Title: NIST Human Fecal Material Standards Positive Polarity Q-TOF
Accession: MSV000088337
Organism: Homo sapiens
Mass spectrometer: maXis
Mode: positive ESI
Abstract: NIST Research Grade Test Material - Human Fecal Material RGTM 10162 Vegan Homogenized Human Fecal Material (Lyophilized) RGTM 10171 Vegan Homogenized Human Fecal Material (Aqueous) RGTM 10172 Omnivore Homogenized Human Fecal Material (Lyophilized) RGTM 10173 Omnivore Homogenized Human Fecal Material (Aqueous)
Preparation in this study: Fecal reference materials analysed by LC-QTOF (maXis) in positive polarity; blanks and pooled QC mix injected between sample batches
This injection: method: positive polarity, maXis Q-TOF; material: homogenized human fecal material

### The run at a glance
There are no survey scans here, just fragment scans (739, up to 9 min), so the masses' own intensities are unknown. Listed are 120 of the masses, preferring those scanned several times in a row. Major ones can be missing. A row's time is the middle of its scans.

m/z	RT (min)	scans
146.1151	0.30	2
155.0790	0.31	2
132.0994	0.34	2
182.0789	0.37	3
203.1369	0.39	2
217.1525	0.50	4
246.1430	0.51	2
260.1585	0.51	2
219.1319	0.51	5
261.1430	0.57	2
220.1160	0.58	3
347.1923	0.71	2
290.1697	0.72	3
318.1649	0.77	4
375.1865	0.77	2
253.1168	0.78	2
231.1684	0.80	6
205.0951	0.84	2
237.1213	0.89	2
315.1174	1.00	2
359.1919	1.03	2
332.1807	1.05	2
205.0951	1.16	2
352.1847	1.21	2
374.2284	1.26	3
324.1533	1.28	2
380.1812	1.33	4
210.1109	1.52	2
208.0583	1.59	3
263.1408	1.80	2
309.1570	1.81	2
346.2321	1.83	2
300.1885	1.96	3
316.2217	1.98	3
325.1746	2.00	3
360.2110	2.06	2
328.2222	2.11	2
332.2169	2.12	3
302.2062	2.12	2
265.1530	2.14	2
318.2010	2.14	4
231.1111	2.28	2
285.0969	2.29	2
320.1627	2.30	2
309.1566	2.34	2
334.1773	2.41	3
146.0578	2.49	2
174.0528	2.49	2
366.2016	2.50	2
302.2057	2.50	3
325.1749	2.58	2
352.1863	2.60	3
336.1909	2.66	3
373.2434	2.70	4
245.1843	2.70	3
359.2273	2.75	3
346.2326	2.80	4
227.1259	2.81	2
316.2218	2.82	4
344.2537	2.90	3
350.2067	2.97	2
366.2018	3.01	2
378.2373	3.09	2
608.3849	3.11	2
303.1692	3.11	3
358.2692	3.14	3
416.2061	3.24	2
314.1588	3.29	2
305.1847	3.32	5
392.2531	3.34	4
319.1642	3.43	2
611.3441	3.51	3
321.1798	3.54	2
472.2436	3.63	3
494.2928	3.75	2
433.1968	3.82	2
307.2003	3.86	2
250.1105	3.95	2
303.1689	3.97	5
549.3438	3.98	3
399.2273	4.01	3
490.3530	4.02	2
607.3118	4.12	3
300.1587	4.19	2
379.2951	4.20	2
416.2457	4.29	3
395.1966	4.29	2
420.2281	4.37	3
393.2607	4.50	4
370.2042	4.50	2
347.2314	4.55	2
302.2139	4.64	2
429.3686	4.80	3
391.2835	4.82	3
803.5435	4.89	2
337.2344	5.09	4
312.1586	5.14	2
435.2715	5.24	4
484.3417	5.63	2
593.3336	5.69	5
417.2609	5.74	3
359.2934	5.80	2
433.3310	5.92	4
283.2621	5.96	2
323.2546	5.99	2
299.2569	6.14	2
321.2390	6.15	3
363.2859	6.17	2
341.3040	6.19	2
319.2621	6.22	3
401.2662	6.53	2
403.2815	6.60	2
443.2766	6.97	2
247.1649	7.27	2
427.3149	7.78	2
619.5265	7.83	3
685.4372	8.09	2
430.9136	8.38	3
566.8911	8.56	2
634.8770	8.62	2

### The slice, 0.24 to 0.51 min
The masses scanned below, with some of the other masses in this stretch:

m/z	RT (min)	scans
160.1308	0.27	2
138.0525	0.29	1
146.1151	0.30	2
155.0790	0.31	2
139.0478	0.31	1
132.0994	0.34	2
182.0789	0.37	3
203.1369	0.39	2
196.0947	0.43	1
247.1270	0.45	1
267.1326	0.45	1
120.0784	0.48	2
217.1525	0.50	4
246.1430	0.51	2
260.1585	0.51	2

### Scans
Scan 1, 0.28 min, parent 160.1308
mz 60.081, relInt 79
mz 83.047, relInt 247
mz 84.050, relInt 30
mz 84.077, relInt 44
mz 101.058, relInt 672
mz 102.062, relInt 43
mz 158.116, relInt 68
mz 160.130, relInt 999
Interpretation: Mass differences fit C3H9N to 101.058.

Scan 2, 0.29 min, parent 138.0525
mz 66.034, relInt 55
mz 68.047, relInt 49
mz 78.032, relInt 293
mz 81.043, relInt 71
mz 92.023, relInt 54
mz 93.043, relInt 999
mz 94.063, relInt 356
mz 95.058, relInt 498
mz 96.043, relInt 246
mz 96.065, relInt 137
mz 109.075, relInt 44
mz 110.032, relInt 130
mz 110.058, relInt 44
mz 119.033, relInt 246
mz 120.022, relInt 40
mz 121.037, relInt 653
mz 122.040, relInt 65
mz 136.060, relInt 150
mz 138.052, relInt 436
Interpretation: Best ion formula, uncertain: C7H8NO2+. Some main peaks are unassigned, so the spectrum may be mixed.

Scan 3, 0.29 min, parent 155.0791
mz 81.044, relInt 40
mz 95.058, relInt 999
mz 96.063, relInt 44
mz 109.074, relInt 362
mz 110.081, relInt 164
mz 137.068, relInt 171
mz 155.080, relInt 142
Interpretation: Mass differences fit H2O to 137.068, CH2O2 to 109.074, C2H4O2 to 95.058.

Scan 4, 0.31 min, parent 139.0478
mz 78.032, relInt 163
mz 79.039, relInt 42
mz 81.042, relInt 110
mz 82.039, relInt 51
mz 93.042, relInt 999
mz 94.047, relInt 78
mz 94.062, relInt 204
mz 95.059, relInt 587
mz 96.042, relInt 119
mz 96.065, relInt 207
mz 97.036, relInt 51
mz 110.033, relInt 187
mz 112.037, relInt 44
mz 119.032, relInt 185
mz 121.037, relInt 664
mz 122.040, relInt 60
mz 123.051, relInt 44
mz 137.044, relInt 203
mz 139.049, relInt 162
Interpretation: Likely formula C6H6N2O2 ([M+H]+, ion C6H7N2O2+).

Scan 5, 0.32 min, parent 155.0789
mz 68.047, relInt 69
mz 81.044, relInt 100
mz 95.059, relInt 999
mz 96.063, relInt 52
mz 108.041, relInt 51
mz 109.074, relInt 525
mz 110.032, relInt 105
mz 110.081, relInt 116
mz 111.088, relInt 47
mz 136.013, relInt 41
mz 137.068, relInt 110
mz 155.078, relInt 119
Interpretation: Mass differences fit H2O to 137.068, CH2O2 to 109.074, C2H4O2 to 95.059. Small ions: 81.044 C4H5N2+.

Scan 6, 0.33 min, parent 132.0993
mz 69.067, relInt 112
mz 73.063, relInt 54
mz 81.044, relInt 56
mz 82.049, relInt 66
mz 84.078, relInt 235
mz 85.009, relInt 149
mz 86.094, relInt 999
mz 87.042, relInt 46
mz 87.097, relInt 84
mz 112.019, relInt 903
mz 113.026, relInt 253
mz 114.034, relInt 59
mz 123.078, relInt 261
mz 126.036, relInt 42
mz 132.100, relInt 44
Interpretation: The ion is C6H14NO2+. Some main peaks are unassigned, so the spectrum may be mixed.

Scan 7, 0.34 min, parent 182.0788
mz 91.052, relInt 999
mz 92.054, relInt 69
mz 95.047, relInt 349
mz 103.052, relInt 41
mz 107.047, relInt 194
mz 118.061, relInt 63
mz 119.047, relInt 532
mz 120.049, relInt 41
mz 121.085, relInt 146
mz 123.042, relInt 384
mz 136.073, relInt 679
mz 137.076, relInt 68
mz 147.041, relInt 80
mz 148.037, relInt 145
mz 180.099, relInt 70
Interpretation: [M+H]+ of C9H11NO3, probably Tyrosine, NC(Cc1ccc(O)cc1)C(=O)O. Likely class: Carboxylic acids and derivatives.
Fragment ions: m/z 148.037 C8H6NO2+; m/z 147.041 C9H7O2+ (loss of H2O + NH3); m/z 136.073 C8H10NO+ tyrosine immonium; m/z 123.042 C7H7O2+ (loss of C2H5NO); m/z 119.047 C8H7O+ (loss of CH5NO2); m/z 107.047 C7H7O+ hydroxybenzyl; m/z 103.052 C8H7+ (loss of CH5NO3); m/z 95.047 C6H7O+ (*c1ccc(O)cc1); m/z 91.052 C7H7+ benzyl/tropylium
Chance of each structure for C9H11NO3 [M+H]+: Tyrosine, NC(Cc1ccc(O)cc1)C(=O)O, p=0.90; none of these, p=0.10

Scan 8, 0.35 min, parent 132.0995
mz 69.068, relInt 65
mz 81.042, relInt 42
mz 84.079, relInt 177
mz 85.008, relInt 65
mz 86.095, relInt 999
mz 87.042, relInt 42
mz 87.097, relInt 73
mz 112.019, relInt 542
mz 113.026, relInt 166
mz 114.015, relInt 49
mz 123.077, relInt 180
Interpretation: Likely formula C6H13NO2 ([M+H]+, ion C6H14NO2+). Likely class: Carboxylic acids and derivatives.
Fragment ions: m/z 87.042 C4H7O2+ (loss of C2H7N); m/z 86.095 C5H12N+ (loss of CH2O2); m/z 84.079 C5H10N+ (loss of CH4O2); m/z 69.068 C5H9+ (loss of CH5NO2)
Chance of each structure for C6H13NO2 [M+H]+: Leucine, CC(C)CC(N)C(=O)O, p=0.17; Isoleucine, CCC(C)C(N)C(=O)O, p=0.08; Norleucine, CCCCC(N)C(=O)O, p=0.06; none of these, p=0.69

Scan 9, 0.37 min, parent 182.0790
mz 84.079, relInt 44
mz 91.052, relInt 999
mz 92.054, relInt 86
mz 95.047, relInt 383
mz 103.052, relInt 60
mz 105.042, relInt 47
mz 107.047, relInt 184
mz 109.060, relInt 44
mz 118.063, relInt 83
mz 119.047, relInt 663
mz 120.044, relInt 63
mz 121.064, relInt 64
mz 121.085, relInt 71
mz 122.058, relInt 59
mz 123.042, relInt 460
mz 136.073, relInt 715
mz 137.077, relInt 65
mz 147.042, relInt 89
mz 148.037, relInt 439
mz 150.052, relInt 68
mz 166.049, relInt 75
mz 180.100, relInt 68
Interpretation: [M+H]+ of C9H11NO3, probably Tyrosine, NC(Cc1ccc(O)cc1)C(=O)O. Likely class: Carboxylic acids and derivatives.
Fragment ions: m/z 166.049 C8H8NO3+ (loss of CH4); m/z 150.052 C8H8NO2+ (loss of CH4O); m/z 148.037 C8H6NO2+; m/z 147.042 C9H7O2+ (loss of H2O + NH3); m/z 136.073 C8H10NO+ tyrosine immonium; m/z 123.042 C7H7O2+ (loss of C2H5NO); m/z 122.058 C7H8NO+ (loss of C2H4O2); m/z 121.064 C8H9O+ (loss of CH3NO2); m/z 120.044 C7H6NO+ (loss of C2H6O2); m/z 119.047 C8H7O+ (loss of CH5NO2); m/z 118.063 C8H8N+ (loss of CH2O2 + H2O); m/z 107.047 C7H7O+ hydroxybenzyl; m/z 103.052 C8H7+ (loss of CH5NO3); m/z 95.047 C6H7O+ (*c1ccc(O)cc1); m/z 91.052 C7H7+ benzyl/tropylium; m/z 84.079 C5H10N+ (loss of C4H2O3)
Chance of each structure for C9H11NO3 [M+H]+: Tyrosine, NC(Cc1ccc(O)cc1)C(=O)O, p=0.87; none of these, p=0.13

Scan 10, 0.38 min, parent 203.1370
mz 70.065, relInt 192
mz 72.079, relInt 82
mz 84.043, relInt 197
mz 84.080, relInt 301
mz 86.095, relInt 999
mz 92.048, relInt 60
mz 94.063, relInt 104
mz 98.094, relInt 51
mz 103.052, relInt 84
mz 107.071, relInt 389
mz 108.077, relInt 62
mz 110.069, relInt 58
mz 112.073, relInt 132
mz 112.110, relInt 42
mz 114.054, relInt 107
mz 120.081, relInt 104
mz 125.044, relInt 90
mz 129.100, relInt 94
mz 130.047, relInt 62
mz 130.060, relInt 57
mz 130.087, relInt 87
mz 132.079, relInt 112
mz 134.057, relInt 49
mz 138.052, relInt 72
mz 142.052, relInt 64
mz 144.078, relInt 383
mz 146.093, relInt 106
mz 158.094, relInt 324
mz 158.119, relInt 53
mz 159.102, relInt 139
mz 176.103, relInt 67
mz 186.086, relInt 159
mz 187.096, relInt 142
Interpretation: Likely formula C9H18N2O3 ([M+H]+, ion C9H19N2O3+).
Fragment ions: m/z 132.079 C9H10N+; m/z 129.100 C6H13N2O+ (loss of C3H6O2); m/z 114.054 C5H8NO2+ (loss of C4H11NO); m/z 112.110 C7H14N+ (loss of C2H5NO3); m/z 112.073 C6H10NO+ (loss of C3H9NO2); m/z 103.052 C8H7+; m/z 94.063 C6H8N+; m/z 92.048 C6H6N+; m/z 86.095 C5H12N+; m/z 84.080 C5H10N+; m/z 84.043 C4H6NO+; m/z 72.079 C4H10N+; m/z 70.065 C4H8N+

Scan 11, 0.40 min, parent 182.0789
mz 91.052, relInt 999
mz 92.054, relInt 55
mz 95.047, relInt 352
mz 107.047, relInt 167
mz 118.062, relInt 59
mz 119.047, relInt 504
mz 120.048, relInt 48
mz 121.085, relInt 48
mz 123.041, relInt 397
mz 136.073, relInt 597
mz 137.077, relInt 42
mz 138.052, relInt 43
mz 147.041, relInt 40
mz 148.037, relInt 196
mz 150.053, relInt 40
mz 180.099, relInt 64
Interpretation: [M+H]+ of C9H11NO3, probably Tyrosine, NC(Cc1ccc(O)cc1)C(=O)O.
Fragment ions: m/z 150.053 C8H8NO2+ (loss of CH4O); m/z 148.037 C8H6NO2+; m/z 136.073 C8H10NO+ tyrosine immonium; m/z 123.041 C7H7O2+ (loss of C2H5NO); m/z 119.047 C8H7O+ (loss of CH5NO2); m/z 107.047 C7H7O+ hydroxybenzyl; m/z 95.047 C6H7O+ (*c1ccc(O)cc1); m/z 91.052 C7H7+ benzyl/tropylium
Chance of each structure for C9H11NO3 [M+H]+: Tyrosine, NC(Cc1ccc(O)cc1)C(=O)O, p=0.88; none of these, p=0.12

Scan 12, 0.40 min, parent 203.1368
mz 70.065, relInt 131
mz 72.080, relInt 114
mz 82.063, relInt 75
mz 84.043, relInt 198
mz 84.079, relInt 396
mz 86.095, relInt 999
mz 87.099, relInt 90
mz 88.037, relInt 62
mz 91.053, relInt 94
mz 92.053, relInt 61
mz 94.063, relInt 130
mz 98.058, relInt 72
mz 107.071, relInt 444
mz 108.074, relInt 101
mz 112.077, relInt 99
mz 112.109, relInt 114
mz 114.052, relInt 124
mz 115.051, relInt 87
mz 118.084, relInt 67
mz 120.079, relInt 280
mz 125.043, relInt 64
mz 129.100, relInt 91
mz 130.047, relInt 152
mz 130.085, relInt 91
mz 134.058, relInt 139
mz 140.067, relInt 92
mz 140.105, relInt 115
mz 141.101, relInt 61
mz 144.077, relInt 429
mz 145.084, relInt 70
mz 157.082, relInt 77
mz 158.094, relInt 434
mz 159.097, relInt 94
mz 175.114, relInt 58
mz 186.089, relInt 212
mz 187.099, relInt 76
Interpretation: Likely formula C9H18N2O3 ([M+H]+, ion C9H19N2O3+).
Fragment ions: m/z 145.084 C7H13O3+ (loss of C2H6N2); m/z 141.101 C7H13N2O+ (loss of C2H6O2); m/z 140.105 C8H14NO+ (loss of CH5NO2); m/z 130.085 C6H12NO2+ (loss of C3H7NO); m/z 129.100 C6H13N2O+ (loss of C3H6O2); m/z 118.084 C5H12NO2+ (loss of C4H7NO); m/z 98.058 C5H8NO+; m/z 94.063 C6H8N+; m/z 91.053 C7H7+; m/z 86.095 C5H12N+; m/z 84.079 C5H10N+; m/z 84.043 C4H6NO+; m/z 82.063 C5H8N+; m/z 72.080 C4H10N+; m/z 70.065 C4H8N+

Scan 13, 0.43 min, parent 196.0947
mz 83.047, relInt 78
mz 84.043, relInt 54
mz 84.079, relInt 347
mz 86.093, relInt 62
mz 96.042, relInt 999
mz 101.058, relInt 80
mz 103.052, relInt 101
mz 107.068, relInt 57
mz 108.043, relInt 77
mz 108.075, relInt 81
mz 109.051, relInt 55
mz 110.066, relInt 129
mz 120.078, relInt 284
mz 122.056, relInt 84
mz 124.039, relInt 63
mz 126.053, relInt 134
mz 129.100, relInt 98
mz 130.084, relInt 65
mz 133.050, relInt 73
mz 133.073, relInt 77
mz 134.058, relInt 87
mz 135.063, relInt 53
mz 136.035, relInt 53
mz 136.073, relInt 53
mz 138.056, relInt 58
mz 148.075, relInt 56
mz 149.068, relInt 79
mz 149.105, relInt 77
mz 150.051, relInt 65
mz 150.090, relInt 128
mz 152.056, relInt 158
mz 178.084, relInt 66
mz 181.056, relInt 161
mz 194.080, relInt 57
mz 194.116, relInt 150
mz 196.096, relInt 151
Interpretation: Likely formula C10H13NO3 ([M+H]+, ion C10H14NO3+). This scan alone may not settle the call.
Fragment ions: m/z 196.096 C10H14NO3+ precursor; m/z 178.084 C10H12NO2+ (loss of H2O); m/z 150.090 C9H12NO+ (loss of CH2O2); m/z 148.075 C9H10NO+ (loss of CH4O2); m/z 136.073 C8H10NO+ (loss of C2H4O2); m/z 134.058 C8H8NO+ (loss of C2H6O2); m/z 130.084 C6H12NO2+ (loss of C4H2O); m/z 126.053 C6H8NO2+ (loss of C4H6O); m/z 124.039 C6H6NO2+ (loss of C4H8O); m/z 108.043 C6H6NO+ (loss of C4H8O2); m/z 101.058 C5H9O2+ (loss of C5H5NO); m/z 96.042 C5H6NO+; m/z 84.079 C5H10N+; m/z 84.043 C4H6NO+

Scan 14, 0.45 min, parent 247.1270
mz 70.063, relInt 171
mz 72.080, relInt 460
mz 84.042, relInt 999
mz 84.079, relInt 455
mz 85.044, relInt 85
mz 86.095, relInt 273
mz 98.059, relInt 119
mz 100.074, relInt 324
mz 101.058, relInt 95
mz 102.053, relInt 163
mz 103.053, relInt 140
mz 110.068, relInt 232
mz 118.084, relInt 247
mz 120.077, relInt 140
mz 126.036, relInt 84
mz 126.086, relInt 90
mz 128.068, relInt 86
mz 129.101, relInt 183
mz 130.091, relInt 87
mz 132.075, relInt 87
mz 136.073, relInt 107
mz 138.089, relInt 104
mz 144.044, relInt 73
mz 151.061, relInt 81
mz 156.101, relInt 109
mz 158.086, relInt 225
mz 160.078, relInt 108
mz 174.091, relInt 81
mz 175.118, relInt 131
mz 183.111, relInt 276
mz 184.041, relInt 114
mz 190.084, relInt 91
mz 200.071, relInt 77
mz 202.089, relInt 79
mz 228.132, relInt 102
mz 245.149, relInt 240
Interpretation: Best ion formula, uncertain: C10H19N2O5+. Likely class: Carboxylic acids and derivatives.
Fragment ions: m/z 183.111 C9H15N2O2+ (loss of CH2O2 + H2O); m/z 156.101 C8H14NO2+ (loss of C2H5NO3); m/z 138.089 C8H12NO+; m/z 136.073 C8H10NO+; m/z 129.101 C6H13N2O+; m/z 128.068 C6H10NO2+; m/z 118.084 C5H12NO2+; m/z 103.053 C8H7+; m/z 102.053 C4H8NO2+; m/z 101.058 C5H9O2+; m/z 100.074 C5H10NO+; m/z 98.059 C5H8NO+; m/z 86.095 C5H12N+; m/z 84.079 C5H10N+; m/z 84.042 C4H6NO+; m/z 72.080 C4H10N+; m/z 70.063 C4H8N+
Chance of each structure for C10H18N2O5 [M+H]+: gamma-glutamylvaline, CC(C)C(NC(=O)CCC(N)C(=O)O)C(=O)O, p=0.14; 2-amino-5-[[(1S)-1-carboxybutyl]amino]-5-oxopentanoic acid, CCCC(NC(=O)CCC(N)C(=O)O)C(=O)O, p=0.13; 4-amino-5-[[(1S)-1-carboxybutyl]amino]-5-oxopentanoic acid, CCCC(NC(=O)C(N)CCC(=O)O)C(=O)O, p=0.05; H-glu-val-oh, CC(C)C(NC(=O)C(N)CCC(=O)O)C(=O)O, p=0.05; none of these, p=0.63

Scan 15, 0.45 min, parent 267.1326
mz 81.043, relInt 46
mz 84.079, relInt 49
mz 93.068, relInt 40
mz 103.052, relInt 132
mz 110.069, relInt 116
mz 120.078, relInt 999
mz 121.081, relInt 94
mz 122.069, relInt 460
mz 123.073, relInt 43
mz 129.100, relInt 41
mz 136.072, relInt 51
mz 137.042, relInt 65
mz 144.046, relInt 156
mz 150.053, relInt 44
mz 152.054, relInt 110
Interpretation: Tentatively H-Thr-Phe-OH, CC(O)C(N)C(=O)NC(Cc1ccccc1)C(=O)O or a related isomer (C13H18N2O4, [M+H]+). Likely class: Carboxylic acids and derivatives. This scan alone may not settle the call.
Fragment ions: m/z 150.053 C8H8NO2+; m/z 129.100 C6H13N2O+; m/z 103.052 C8H7+; m/z 93.068 C7H9+; m/z 84.079 C5H10N+; m/z 81.043 C4H5N2+
Chance of each structure for C13H18N2O4 [M+H]+: H-Thr-Phe-OH, CC(O)C(N)C(=O)NC(Cc1ccccc1)C(=O)O, p=0.17; none of these, p=0.83

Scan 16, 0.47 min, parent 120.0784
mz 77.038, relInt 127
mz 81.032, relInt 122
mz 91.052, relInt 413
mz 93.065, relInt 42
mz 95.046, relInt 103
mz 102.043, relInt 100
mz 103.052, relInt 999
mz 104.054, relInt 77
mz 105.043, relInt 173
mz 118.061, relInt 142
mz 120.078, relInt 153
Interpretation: Mass differences fit NH3 to 103.052. Small ions: 77.038 C6H5+.

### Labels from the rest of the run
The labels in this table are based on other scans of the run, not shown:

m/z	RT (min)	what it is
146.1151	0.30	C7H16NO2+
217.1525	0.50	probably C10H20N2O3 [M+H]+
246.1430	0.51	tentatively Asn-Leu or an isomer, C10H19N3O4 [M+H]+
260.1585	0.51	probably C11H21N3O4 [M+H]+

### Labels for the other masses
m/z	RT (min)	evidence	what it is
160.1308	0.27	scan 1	unassigned
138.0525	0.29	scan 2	tentatively C7H8NO2+ (the spectrum may be mixed)
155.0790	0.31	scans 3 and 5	unassigned
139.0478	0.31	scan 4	probably C6H6N2O2 [M+H]+
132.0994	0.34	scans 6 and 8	probably C6H13NO2 [M+H]+
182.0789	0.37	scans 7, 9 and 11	likely Tyrosine, C9H11NO3 [M+H]+
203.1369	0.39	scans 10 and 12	probably C9H18N2O3 [M+H]+
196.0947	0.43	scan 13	probably C10H13NO3 [M+H]+
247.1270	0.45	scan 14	tentatively C10H19N2O5+
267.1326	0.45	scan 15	tentatively H-Thr-Phe-OH or an isomer, C13H18N2O4 [M+H]+
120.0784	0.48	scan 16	unassigned